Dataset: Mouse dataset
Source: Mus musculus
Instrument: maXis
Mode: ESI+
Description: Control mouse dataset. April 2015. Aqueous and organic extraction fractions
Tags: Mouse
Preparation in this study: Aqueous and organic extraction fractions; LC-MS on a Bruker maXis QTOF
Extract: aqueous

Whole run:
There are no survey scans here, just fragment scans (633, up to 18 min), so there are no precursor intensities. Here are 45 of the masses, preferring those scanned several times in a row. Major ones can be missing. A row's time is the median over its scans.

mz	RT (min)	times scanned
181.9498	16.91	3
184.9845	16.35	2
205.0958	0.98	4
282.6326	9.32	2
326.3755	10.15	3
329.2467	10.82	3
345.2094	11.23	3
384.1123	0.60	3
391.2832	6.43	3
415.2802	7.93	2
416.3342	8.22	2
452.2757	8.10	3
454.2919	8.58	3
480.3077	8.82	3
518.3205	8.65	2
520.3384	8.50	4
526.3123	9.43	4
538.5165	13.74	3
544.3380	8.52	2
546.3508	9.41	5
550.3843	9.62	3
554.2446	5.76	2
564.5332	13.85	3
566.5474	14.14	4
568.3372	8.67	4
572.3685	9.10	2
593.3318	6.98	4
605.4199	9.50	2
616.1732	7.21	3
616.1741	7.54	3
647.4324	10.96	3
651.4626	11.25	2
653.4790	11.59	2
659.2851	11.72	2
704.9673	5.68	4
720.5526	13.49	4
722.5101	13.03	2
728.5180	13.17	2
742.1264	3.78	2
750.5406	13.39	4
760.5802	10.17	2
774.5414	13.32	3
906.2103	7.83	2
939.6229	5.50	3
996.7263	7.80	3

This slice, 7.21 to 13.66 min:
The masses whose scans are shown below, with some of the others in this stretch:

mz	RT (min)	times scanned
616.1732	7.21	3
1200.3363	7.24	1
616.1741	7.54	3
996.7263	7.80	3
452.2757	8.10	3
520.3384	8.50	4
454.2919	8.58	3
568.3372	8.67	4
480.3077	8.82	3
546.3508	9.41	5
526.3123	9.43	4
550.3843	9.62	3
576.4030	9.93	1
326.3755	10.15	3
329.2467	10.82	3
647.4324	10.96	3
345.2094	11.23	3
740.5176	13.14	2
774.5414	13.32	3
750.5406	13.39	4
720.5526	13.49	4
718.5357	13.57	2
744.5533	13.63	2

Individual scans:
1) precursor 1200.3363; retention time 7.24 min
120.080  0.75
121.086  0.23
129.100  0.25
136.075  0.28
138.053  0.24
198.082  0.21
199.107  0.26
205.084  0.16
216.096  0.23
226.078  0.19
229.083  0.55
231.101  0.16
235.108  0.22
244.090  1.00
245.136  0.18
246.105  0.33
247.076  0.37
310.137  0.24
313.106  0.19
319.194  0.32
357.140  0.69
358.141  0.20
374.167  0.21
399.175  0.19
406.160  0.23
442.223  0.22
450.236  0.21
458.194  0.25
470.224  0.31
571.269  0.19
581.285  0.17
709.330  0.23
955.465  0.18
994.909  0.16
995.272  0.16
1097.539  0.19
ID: Low-mass fragments fit 120.080 C8H10N+.

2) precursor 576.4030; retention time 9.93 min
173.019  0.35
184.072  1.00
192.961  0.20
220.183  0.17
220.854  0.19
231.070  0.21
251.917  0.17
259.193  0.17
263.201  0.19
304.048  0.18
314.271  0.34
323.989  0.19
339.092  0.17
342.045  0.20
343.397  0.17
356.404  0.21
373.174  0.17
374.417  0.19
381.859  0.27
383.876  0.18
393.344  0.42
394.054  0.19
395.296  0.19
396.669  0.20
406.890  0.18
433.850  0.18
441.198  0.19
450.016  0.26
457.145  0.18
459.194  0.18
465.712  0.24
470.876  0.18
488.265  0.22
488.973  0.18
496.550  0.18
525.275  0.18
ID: Tentative composition C30H59NO7P+. This scan alone may not settle the call. Some main peaks are unassigned, so the spectrum may be mixed.

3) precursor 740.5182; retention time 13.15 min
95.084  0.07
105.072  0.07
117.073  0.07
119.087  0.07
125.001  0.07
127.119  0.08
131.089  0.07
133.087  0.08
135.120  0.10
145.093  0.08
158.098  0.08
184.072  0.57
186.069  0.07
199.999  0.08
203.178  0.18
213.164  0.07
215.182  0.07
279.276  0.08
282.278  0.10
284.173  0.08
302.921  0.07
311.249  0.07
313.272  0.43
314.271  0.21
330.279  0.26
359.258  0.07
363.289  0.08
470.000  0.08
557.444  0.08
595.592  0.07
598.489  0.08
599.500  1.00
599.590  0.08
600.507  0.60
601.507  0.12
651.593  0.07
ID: Composition C41H75NO8P+; not identified further. Confidence 0.97.
Fragment ions: 600.507 C35H71NO4P+; 599.500 C39H67O4+; 598.489 C35H69NO4P+; 363.289 C23H39O3+; 359.258 C23H35O3+; 330.279 C22H36NO+; 313.272 C19H37O3+; 282.278 C18H36NO+; 213.164 C16H21+; 203.178 C15H23+; 184.072 C5H15NO4P+; 95.084 C7H11+

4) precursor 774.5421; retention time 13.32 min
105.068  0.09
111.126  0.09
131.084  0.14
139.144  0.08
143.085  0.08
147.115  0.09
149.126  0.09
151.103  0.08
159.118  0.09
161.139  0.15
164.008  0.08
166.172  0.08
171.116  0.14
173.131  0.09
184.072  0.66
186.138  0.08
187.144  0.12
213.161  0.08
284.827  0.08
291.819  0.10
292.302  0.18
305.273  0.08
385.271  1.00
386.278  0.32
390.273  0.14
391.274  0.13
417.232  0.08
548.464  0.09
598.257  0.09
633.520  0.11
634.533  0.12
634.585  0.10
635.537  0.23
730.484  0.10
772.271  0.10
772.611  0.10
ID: Composition C45H77NO7P+; not identified further. Confidence 0.98.
Fragment ions: 730.484 C42H69NO7P+; 635.537 C43H71O3+; 634.585 C44H76NO+; 548.464 C34H62NO4+; 390.273 C20H41NO4P+; 386.278 C21H41NO3P+; 184.072 C5H15NO4P+; 173.131 C13H17+; 171.116 C13H15+; 147.115 C11H15+; 143.085 C11H11+; 131.084 C10H11+

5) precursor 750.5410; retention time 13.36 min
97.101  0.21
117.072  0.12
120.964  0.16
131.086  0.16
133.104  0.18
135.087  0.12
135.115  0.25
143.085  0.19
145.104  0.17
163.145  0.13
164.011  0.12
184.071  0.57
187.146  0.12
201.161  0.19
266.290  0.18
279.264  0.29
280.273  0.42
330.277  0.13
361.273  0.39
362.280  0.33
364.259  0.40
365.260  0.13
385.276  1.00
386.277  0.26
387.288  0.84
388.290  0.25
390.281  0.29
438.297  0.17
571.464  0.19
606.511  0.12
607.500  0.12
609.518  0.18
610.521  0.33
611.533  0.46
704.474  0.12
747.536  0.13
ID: Composition C43H77NO7P+; not identified further. Confidence 0.99.
Fragment ions: 438.297 C21H45NO6P+; 387.288 C25H39O3+; 361.273 C23H37O3+; 330.277 C22H36NO+; 143.085 C11H11+; 135.115 C10H15+; 131.086 C10H11+; 97.101 C7H13+

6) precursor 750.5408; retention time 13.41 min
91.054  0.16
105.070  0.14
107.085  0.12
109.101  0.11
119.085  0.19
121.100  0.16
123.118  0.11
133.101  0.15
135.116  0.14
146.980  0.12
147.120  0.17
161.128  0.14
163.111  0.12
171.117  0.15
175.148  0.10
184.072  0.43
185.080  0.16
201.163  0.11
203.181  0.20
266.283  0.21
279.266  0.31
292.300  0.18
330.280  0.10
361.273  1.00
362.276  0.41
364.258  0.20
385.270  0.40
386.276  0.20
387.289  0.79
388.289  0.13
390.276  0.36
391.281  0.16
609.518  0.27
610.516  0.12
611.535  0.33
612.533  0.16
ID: Composition C43H77NO7P+; not identified further. Confidence 1.00.
Fragment ions: 612.533 C40H70NO3+; 611.535 C41H71O3+; 387.289 C25H39O3+; 364.258 C18H39NO4P+; 361.273 C23H37O3+; 330.280 C22H36NO+; 292.300 C20H38N+; 279.266 C19H35O+; 266.283 C18H36N+; 201.163 C15H21+; 185.080 C9H13O4+; 184.072 C5H15NO4P+; 175.148 C13H19+; 171.117 C13H15+; 163.111 C11H15O+; 135.116 C10H15+; 133.101 C10H13+; 121.100 C9H13+; 119.085 C9H11+; 109.101 C8H13+; 107.085 C8H11+; 105.070 C8H9+; 91.054 C7H7+

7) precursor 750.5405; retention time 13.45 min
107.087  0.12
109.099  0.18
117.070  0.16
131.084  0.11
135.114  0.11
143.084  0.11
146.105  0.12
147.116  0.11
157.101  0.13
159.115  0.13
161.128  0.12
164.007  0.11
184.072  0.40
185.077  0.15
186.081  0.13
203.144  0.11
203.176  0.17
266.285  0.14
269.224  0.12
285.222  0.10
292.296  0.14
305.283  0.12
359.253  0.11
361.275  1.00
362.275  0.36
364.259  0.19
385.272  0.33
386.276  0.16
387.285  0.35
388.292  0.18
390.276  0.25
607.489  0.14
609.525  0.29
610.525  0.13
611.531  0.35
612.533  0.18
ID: Composition C43H77NO7P+; not identified further. Confidence 0.99.
Fragment ions: 612.533 C40H70NO3+; 609.525 C41H69O3+; 387.285 C25H39O3+; 364.259 C18H39NO4P+; 361.275 C23H37O3+; 305.283 C21H37O+; 285.222 C20H29O+; 269.224 C20H29+; 266.285 C18H36N+; 203.144 C14H19O+; 184.072 C5H15NO4P+; 157.101 C12H13+; 147.116 C11H15+; 131.084 C10H11+; 117.070 C9H9+

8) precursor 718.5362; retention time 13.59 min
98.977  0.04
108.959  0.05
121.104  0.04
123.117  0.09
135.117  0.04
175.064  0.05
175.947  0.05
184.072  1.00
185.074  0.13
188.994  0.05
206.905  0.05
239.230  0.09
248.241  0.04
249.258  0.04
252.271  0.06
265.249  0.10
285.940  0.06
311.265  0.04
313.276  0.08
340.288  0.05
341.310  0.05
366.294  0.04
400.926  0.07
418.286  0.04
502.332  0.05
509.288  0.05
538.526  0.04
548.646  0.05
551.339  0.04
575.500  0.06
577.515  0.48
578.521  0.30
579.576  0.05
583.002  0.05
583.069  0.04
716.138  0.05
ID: Composition C39H77NO8P+; not identified further. Confidence 1.00. Likely class: Glycerophospholipids.
Fragment ions: 578.521 C33H73NO4P+; 577.515 C37H69O4+; 575.500 C37H67O4+; 265.249 C18H33O+; 249.258 C18H33+; 188.994 C6H6O5P+; 184.072 C5H15NO4P+; 135.117 C10H15+; 123.117 C9H15+

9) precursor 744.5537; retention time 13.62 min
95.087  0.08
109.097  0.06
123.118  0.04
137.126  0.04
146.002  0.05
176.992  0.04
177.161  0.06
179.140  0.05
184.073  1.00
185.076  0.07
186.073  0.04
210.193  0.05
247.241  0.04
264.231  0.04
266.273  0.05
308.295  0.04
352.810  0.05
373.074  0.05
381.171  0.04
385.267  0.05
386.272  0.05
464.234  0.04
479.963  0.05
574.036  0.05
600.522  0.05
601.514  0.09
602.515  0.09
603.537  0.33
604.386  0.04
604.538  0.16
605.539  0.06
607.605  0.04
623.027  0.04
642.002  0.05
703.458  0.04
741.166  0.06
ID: Composition C41H79NO8P+; not identified further. Confidence 0.97. Likely class: Glycerophospholipids.
Fragment ions: 607.605 C40H79O3+; 603.537 C39H71O4+; 602.515 C38H68NO4+; 308.295 C20H38NO+; 264.231 C17H30NO+; 247.241 C18H31+; 184.073 C5H15NO4P+; 123.118 C9H15+

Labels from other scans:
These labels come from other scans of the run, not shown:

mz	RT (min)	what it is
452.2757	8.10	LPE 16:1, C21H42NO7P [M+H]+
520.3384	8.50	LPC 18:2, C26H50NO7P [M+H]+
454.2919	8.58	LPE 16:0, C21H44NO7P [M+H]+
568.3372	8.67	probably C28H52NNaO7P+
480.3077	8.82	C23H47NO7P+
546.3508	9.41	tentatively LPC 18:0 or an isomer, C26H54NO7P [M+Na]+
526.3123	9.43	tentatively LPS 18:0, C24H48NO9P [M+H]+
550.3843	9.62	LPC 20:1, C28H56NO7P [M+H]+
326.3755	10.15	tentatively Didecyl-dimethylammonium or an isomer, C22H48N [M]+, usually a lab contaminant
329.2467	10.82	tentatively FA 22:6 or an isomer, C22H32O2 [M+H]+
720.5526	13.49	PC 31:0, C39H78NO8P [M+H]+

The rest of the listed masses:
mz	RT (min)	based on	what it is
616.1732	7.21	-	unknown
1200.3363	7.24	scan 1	unknown
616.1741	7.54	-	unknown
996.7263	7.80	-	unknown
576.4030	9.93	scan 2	tentatively C30H59NO7P+ (the spectrum may be mixed)
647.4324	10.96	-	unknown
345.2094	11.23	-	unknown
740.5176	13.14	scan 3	C41H75NO8P+
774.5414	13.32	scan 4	C45H77NO7P+
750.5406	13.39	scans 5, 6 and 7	C43H77NO7P+
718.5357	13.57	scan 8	C39H77NO8P+
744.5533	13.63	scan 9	C41H79NO8P+